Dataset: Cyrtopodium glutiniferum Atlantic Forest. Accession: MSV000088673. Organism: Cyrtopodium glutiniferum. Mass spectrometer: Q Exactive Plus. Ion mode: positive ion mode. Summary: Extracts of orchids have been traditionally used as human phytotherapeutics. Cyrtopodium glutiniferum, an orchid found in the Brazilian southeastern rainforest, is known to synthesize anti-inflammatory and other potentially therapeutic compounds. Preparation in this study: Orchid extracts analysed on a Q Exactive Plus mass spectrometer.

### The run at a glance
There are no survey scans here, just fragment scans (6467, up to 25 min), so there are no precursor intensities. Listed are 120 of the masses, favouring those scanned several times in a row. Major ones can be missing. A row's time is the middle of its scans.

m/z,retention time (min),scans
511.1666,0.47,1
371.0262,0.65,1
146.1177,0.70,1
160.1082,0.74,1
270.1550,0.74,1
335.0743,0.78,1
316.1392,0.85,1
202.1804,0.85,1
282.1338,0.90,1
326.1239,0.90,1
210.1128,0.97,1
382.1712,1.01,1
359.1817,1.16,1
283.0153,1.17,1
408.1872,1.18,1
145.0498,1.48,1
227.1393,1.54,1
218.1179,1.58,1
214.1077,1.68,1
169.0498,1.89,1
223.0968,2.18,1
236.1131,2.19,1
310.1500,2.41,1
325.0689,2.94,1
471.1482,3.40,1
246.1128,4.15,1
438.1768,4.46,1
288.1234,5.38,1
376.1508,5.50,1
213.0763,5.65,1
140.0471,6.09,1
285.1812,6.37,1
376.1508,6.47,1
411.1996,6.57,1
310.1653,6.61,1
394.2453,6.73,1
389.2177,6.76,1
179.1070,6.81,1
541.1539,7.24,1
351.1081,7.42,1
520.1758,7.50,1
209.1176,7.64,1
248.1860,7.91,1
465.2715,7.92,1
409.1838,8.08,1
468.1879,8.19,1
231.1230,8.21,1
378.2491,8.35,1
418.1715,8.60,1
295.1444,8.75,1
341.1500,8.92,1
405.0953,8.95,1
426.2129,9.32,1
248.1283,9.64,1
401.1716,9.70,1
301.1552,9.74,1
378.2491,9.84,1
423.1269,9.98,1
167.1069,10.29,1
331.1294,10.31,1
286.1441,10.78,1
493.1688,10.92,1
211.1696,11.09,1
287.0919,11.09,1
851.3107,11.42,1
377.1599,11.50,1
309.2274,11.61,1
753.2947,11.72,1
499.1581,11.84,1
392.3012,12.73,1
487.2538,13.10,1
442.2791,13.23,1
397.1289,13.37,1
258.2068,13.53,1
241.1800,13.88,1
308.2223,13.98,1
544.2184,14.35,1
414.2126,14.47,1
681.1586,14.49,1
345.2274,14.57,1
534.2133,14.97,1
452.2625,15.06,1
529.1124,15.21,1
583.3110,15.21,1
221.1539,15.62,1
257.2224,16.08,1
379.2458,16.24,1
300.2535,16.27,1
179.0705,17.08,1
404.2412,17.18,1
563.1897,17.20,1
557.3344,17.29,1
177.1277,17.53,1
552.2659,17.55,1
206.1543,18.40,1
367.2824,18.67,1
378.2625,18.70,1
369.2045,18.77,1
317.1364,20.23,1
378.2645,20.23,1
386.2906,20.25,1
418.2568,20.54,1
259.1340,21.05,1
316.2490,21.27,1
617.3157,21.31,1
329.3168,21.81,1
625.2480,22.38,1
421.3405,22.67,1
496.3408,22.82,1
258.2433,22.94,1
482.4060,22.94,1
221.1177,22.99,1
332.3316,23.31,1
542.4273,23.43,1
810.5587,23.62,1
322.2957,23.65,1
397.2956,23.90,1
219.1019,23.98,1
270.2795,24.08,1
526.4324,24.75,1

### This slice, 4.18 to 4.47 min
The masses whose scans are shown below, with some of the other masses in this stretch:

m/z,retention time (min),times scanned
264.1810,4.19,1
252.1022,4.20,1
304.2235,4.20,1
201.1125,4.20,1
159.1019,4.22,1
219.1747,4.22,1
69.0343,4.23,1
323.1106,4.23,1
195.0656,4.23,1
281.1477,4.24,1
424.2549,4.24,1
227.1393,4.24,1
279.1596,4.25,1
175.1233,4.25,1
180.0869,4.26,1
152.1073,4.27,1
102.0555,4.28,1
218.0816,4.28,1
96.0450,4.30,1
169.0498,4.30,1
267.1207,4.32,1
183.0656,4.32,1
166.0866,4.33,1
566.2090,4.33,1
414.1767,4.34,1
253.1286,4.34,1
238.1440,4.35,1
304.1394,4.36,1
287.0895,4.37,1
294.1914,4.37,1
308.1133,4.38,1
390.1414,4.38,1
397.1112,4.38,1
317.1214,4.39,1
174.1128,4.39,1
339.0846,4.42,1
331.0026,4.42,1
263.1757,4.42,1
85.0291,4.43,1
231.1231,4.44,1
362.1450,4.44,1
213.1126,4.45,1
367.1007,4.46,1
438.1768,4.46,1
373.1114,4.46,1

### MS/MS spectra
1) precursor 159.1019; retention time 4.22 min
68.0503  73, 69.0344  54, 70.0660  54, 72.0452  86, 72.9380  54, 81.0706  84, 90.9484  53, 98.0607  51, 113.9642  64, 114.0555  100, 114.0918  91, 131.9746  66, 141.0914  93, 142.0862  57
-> Precursor loses H2O to 141.0914. Fragments with one fitting formula: 141.0914 C8H13O2+, 114.0918 C6H12NO+, 114.0555 C5H8NO2+, 98.0607 C5H8NO+, 81.0706 C6H9+.

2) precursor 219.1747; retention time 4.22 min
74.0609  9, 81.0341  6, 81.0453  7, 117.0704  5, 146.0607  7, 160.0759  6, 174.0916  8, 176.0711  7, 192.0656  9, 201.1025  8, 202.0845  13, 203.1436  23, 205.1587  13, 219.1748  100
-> The ion is C15H23O+.

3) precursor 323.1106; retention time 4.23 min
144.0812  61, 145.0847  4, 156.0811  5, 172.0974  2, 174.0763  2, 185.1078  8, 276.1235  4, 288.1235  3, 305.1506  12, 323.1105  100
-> The ion is C14H20NaO7+. Another ion of the same compound would help confirm this.

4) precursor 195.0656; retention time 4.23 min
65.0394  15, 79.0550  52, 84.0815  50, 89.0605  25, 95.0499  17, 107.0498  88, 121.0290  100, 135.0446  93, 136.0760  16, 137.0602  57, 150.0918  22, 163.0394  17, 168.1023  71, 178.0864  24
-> Precursor loses CH4O to 163.0394, C2H4O2 to 135.0446. Fragments with one fitting formula: 107.0498 C7H7O+, 95.0499 C6H7O+, 89.0605 C4H9O2+, 79.0550 C6H7+.

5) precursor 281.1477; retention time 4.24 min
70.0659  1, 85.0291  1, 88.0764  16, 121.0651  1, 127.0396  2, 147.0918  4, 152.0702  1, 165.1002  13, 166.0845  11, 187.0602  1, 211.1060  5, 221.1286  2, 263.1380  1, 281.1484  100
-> Tentative composition C12H22N2NaO4+. Another ion of the same compound would help confirm this.
Peak formulas, by exact mass: 281.1484 precursor; 263.1380 C12H20N2NaO3+ (H2O lost); 221.1286 C12H17N2O2+; 211.1060 C8H16N2NaO3+ (C4H6O lost); 166.0845 C7H13NNaO2+ (C5H9NO2 lost); 165.1002 C7H14N2NaO+ (C5H8O3 lost); 147.0918 C9H11N2+; 127.0396 C6H7O3+ (C6H15N2NaO lost); 121.0651 C8H9O+; 88.0764 C4H10NO+ (C8H12NNaO3 lost); 85.0291 C4H5O2+ (C8H17N2NaO2 lost); 70.0659 C4H8N+

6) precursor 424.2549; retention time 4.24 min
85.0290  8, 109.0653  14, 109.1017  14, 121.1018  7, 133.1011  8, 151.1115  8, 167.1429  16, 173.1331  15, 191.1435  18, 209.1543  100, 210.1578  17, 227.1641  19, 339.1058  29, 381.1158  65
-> Likely formula C19H34O9 ([M+NH4]+, ion C19H38NO9+).
Peak formulas, by exact mass: 209.1543 C13H21O2+; 191.1435 C13H19O+; 173.1331 C13H17+; 167.1429 C11H19O+; 151.1115 C10H15O+; 133.1011 C10H13+; 121.1018 C9H13+; 109.1017 C8H13+; 109.0653 C7H9O+; 85.0290 C4H5O2+

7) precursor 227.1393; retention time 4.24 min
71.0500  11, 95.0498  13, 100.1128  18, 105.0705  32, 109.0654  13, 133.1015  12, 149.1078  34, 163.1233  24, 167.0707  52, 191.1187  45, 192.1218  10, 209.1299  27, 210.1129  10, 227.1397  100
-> Likely formula C11H18N2O3 ([M+H]+, ion C11H19N2O3+).
Peak formulas, by exact mass: 227.1397 precursor; 210.1129 C11H16NO3+ (NH3 lost); 209.1299 C11H17N2O2+ (H2O lost); 191.1187 C11H15N2O+ (2 H2O lost); 167.0707 C9H11O3+ (C2H8N2 lost); 163.1233 C10H15N2+ (CH2O2 + H2O lost); 149.1078 C9H13N2+ (C2H6O3 lost); 133.1015 C10H13+ (CH6N2O3 lost); 109.0654 C7H9O+ (C4H10N2O2 lost); 105.0705 C8H9+ (C3H10N2O3 lost); 100.1128 C6H14N+ (C5H5NO3 lost); 95.0498 C6H7O+ (C5H12N2O2 lost); 71.0500 C4H7O+ (C7H12N2O2 lost)

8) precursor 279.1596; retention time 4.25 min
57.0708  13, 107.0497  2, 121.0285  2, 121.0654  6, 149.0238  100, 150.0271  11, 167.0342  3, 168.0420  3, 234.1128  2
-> Likely formula C16H22O4 ([M+H]+, ion C16H23O4+). Class: Benzene and substituted derivatives.
Peak formulas, by exact mass: 149.0238 C8H5O3+ (C8H18O lost); 121.0654 C8H9O+ (C8H14O3 lost); 57.0708 C4H9+

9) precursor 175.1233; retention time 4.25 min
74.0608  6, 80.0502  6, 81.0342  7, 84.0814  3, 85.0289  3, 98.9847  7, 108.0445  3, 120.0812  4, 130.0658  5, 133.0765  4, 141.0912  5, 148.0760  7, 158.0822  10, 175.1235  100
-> Tentative composition C11H15N2+.

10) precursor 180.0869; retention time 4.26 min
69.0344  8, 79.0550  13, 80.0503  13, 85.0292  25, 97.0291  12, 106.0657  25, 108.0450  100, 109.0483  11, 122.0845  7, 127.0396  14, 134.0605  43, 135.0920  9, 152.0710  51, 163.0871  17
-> Tentative composition C6H14NO5+.
Chance of each structure for C6H13NO5 [M+H]+: 2-amino-6-(hydroxymethyl)oxane-3,4,5-triol, NC1OC(CO)C(O)C(O)C1O: 19%; Scyllo-inosamine, NC1C(O)C(O)C(O)C(O)C1O: 5%; 2-amino-5-[(1R)-1,2-dihydroxyethyl]oxolane-3,4-diol, NC1OC(C(O)CO)C(O)C1O: 3%; none of these: 73%
Peak formulas, by exact mass: 127.0396 C6H7O3+ (2 H2O + NH3 lost); 108.0450 C6H6NO+; 97.0291 C5H5O2+; 85.0292 C4H5O2+; 80.0503 C5H6N+; 69.0344 C4H5O+

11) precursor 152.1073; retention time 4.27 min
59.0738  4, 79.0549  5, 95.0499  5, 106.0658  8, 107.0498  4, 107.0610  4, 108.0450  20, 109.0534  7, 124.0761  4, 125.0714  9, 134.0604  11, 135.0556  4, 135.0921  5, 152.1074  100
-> Tentative composition C9H14NO+.
Peak formulas, by exact mass: 152.1074 precursor; 124.0761 C7H10NO+ (C2H4 lost); 109.0534 C6H7NO+•; 108.0450 C6H6NO+ (C3H8 lost); 107.0498 C7H7O+ (C2H7N lost); 106.0658 C7H8N+ (C2H6O lost); 95.0499 C6H7O+ (C3H7N lost); 79.0549 C6H7+ (C3H7NO lost)

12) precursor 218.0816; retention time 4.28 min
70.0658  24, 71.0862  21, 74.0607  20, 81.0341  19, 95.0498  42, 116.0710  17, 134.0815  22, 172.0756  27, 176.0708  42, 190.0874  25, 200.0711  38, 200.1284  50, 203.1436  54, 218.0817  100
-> Tentative composition C12H12NO3+.
Peak formulas, by exact mass: 218.0817 precursor; 200.0711 C12H10NO2+ (H2O lost); 190.0874 C11H12NO2+ (CO lost); 176.0708 C10H10NO2+ (C2H2O lost); 172.0756 C11H10NO+ (CH2O2 lost); 95.0498 C6H7O+ (C6H5NO2 lost); 81.0341 C5H5O+ (C7H7NO2 lost); 70.0658 C4H8N+ (C8H4O3 lost)

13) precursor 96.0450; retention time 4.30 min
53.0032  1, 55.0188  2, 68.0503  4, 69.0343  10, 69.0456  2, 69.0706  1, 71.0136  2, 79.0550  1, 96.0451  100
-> Precursor loses HCN to 69.0343, CO to 68.0503.

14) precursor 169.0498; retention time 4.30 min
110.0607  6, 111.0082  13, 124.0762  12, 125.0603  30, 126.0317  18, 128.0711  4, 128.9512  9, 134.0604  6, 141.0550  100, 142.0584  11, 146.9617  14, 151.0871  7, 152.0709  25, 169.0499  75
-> Likely formula C8H8O4 ([M+H]+, ion C8H9O4+).
Peak formulas, by exact mass: 169.0499 precursor; 141.0550 C7H9O3+ (CO lost); 126.0317 C6H6O3+•; 125.0603 C7H9O2+ (CO2 lost); 111.0082 C5H3O3+ (C3H6O lost)

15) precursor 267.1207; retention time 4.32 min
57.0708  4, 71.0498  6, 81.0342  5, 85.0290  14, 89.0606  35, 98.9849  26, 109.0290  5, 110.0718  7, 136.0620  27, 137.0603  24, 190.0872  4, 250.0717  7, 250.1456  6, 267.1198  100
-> Fragments with one fitting formula: 136.0620 C5H6N5+, 110.0718 C5H8N3+, 89.0606 C4H9O2+, 85.0290 C4H5O2+, 81.0342 C5H5O+, 71.0498 C4H7O+.

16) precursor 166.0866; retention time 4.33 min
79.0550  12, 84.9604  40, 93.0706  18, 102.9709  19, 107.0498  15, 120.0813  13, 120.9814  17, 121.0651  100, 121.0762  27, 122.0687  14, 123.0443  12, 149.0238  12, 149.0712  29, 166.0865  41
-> Likely formula C9H11NO2 ([M+H]+, ion C9H12NO2+).

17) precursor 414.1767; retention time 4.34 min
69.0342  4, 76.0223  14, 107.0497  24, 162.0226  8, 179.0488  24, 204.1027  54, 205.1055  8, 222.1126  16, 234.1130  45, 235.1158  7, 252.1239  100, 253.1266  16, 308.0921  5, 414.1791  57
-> Likely formula C19H27NO9 ([M+H]+, ion C19H28NO9+).
Peak formulas, by exact mass: 414.1791 precursor; 252.1239 C13H18NO4+ (C6H10O5 lost); 234.1130 C13H16NO3+ (C6H12O6 lost); 222.1126 C12H16NO3+ (C7H12O6 lost); 204.1027 C12H14NO2+; 107.0497 C7H7O+

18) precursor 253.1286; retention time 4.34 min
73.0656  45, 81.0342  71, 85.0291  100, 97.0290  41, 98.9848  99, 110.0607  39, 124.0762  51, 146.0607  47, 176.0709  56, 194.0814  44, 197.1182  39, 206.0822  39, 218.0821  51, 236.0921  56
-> Likely formula C10H20O7 ([M+H]+, ion C10H21O7+). Much of the strong signal is not assigned to this ion.

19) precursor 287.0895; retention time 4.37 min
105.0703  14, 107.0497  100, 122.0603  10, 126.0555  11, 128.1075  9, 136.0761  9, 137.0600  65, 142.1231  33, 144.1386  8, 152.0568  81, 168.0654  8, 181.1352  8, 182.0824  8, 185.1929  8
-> Fragments with one fitting formula: 142.1231 C8H16NO+, 136.0761 C8H10NO+, 128.1075 C7H14NO+, 126.0555 C6H8NO2+, 122.0603 C7H8NO+, 107.0497 C7H7O+, 105.0703 C8H9+.

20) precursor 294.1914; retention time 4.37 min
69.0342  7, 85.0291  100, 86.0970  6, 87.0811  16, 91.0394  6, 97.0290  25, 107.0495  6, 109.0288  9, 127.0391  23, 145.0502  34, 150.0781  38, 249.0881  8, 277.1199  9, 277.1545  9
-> Tentative composition C13H28NO6+.
Peak formulas, by exact mass: 145.0502 C6H9O4+; 127.0391 C6H7O3+; 109.0288 C6H5O2+; 107.0495 C7H7O+; 97.0290 C5H5O2+; 91.0394 C3H7O3+; 87.0811 C5H11O+; 85.0291 C4H5O2+; 69.0342 C4H5O+

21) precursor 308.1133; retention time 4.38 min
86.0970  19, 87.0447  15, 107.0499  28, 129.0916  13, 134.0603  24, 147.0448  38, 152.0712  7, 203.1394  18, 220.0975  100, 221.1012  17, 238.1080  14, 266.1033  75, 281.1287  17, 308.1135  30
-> The ion is C15H18NO6+.
Peak formulas, by exact mass: 308.1135 precursor; 266.1033 C13H16NO5+ (C2H2O lost); 238.1080 C12H16NO4+ (C3H2O2 lost); 220.0975 C12H14NO3+ (C3H4O3 lost); 152.0712 C8H10NO2+ (C7H8O4 lost); 147.0448 C9H7O2+ (C6H11NO4 lost); 134.0603 C8H8NO+ (C7H10O5 lost); 129.0916 C7H13O2+ (C8H5NO4 lost); 107.0499 C7H7O+; 87.0447 C4H7O2+; 86.0970 C5H12N+

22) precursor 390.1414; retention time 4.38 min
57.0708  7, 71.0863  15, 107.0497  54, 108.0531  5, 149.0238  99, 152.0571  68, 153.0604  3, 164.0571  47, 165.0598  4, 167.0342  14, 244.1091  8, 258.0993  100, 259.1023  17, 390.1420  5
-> Tentatively O=c1[nH]c(NCc2ccc(O)cc2)nc2c1ncn2C1OC(CO)C(O)C1O or a related isomer (C17H19N5O6, [M+H]+).
Chance of each structure for C17H19N5O6 [M+H]+: O=c1[nH]c(NCc2ccc(O)cc2)nc2c1ncn2C1OC(CO)C(O)C1O: 45%; none of these: 55%
Peak formulas, by exact mass: 390.1420 precursor; 258.0993 C12H12N5O2+ (C5H8O4 lost); 244.1091 C13H14N3O2+ (C4H6N2O4 lost); 167.0342 C8H7O4+; 152.0571 C5H6N5O+; 149.0238 C8H5O3+; 107.0497 C7H7O+; 71.0863 C5H11+; 57.0708 C4H9+

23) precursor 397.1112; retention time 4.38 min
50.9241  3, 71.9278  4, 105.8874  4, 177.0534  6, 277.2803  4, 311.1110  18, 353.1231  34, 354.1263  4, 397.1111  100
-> Tentative composition C16H22NaO10+.
Peak formulas, by exact mass: 397.1111 precursor; 353.1231 C15H22NaO8+ (CO2 lost); 311.1110 C13H20NaO7+ (C3H2O3 lost); 177.0534 C8H10NaO3+

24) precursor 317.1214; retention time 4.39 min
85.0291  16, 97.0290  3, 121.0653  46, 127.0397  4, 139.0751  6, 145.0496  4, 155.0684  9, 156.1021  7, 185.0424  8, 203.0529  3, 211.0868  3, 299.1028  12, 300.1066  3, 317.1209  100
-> Tentative composition C12H22NaO8+. Another ion of the same compound would help confirm this.
Peak formulas, by exact mass: 317.1209 precursor; 203.0529 C6H12NaO6+ (C6H10O2 lost); 185.0424 C6H10NaO5+ (C6H12O3 lost); 155.0684 C6H12NaO3+ (C6H10O5 lost); 145.0496 C6H9O4+ (C6H13NaO4 lost); 139.0751 C8H11O2+; 127.0397 C6H7O3+; 121.0653 C8H9O+; 97.0290 C5H5O2+; 85.0291 C4H5O2+

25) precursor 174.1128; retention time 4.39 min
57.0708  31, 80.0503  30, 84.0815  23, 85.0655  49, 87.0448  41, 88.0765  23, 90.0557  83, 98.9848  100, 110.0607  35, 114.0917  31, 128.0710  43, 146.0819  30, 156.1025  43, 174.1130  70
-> Likely formula C8H15NO3 ([M+H]+, ion C8H16NO3+).
Peak formulas, by exact mass: 174.1130 precursor; 156.1025 C8H14NO2+ (H2O lost); 146.0819 C6H12NO3+ (C2H4 lost); 128.0710 C6H10NO2+ (C2H6O lost); 114.0917 C6H12NO+ (C2H4O2 lost); 110.0607 C6H8NO+; 90.0557 C3H8NO2+ (C5H8O lost); 88.0765 C4H10NO+ (C4H6O2 lost); 87.0448 C4H7O2+ (C4H9NO lost); 85.0655 C5H9O+ (C3H7NO2 lost); 84.0815 C5H10N+ (C3H6O3 lost); 80.0503 C5H6N+; 57.0708 C4H9+ (C4H7NO3 lost)

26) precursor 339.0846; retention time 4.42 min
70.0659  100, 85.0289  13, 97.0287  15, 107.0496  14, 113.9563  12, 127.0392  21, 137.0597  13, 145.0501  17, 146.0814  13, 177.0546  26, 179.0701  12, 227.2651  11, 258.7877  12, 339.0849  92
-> Fragments with one fitting formula: 146.0814 C6H12NO3+, 145.0501 C6H9O4+, 127.0392 C6H7O3+, 107.0496 C7H7O+, 97.0287 C5H5O2+, 85.0289 C4H5O2+, 70.0659 C4H8N+.

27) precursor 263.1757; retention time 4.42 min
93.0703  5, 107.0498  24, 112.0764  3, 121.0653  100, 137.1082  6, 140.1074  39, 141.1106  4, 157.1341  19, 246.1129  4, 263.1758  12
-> Tentative composition C15H23N2O2+.
Peak formulas, by exact mass: 263.1758 precursor; 157.1341 C8H17N2O+ (C7H6O lost); 140.1074 C8H14NO+ (C7H9NO lost); 137.1082 C8H13N2+ (C7H10O2 lost); 121.0653 C8H9O+ (C7H14N2O lost); 107.0498 C7H7O+ (C8H16N2O lost); 93.0703 C7H9+ (C8H14N2O2 lost)

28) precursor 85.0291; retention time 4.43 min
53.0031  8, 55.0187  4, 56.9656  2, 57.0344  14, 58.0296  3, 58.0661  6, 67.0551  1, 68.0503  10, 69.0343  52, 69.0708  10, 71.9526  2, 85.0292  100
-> Tentative composition C4H5O2+.

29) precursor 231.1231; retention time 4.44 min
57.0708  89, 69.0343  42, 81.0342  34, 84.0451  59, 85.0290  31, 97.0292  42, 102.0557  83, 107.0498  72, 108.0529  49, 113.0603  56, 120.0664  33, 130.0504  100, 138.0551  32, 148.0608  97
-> The ion is C11H19O5+. Another ion of the same compound would help confirm this. Much of the strong signal is not assigned to this ion.

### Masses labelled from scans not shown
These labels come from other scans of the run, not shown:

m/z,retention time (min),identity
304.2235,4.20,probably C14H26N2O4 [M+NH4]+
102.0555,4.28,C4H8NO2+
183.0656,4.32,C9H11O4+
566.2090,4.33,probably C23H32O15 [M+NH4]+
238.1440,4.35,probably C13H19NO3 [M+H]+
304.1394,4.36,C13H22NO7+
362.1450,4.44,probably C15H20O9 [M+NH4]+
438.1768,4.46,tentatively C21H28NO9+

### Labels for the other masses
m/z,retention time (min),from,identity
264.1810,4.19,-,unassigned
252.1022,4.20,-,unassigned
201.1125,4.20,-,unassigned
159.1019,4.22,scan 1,unassigned
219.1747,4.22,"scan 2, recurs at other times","probably C15H23O+ (perhaps background, or a peak's tail)"
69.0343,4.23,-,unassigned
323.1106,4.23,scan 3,probably C14H20NaO7+
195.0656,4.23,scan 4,unassigned
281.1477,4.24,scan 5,tentatively C12H22N2NaO4+
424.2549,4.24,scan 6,probably C19H34O9 [M+NH4]+
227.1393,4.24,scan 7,probably C11H18N2O3 [M+H]+
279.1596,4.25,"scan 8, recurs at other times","probably C16H22O4 [M+H]+ (perhaps background, or a peak's tail)"
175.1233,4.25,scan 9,tentatively C11H15N2+
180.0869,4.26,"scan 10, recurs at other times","tentatively C6H14NO5+ (perhaps background, or a peak's tail)"
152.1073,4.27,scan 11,tentatively C9H14NO+
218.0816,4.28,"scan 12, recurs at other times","tentatively C12H12NO3+ (perhaps background, or a peak's tail)"
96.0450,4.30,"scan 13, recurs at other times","unassigned (perhaps background, or a peak's tail)"
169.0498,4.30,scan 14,probably C8H8O4 [M+H]+
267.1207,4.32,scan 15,unassigned
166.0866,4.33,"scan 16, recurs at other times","probably C9H11NO2 [M+H]+ (perhaps background, or a peak's tail)"
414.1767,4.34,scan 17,probably C19H27NO9 [M+H]+
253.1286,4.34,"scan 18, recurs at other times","probably C10H20O7 [M+H]+ (the spectrum may be mixed) (perhaps background, or a peak's tail)"
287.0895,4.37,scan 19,unassigned
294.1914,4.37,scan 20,tentatively C13H28NO6+
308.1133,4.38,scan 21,C15H18NO6+
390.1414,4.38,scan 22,"tentatively O=c1[nH]c(NCc2ccc(O)cc2)nc2c1ncn2C1OC(CO)C(O)C1O or an isomer, C17H19N5O6 [M+H]+"
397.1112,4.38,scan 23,tentatively C16H22NaO10+
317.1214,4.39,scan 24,tentatively C12H22NaO8+
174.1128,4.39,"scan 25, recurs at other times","probably C8H15NO3 [M+H]+ (perhaps background, or a peak's tail)"
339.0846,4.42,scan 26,unassigned
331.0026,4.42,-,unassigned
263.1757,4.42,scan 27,tentatively C15H23N2O2+
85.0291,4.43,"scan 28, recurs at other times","tentatively C4H5O2+ (perhaps background, or a peak's tail)"
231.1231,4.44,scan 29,probably C11H19O5+ (the spectrum may be mixed)
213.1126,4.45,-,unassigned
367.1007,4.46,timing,probably [M+Na]+ of the molecule that gives 362.1450 (C15H20O9)
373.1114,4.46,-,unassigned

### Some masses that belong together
- At 4.44 min, 2 masses probably come from one molecule, C15H20O9: 362.1450 [M+NH4]+ and 367.1007 [M+Na]+.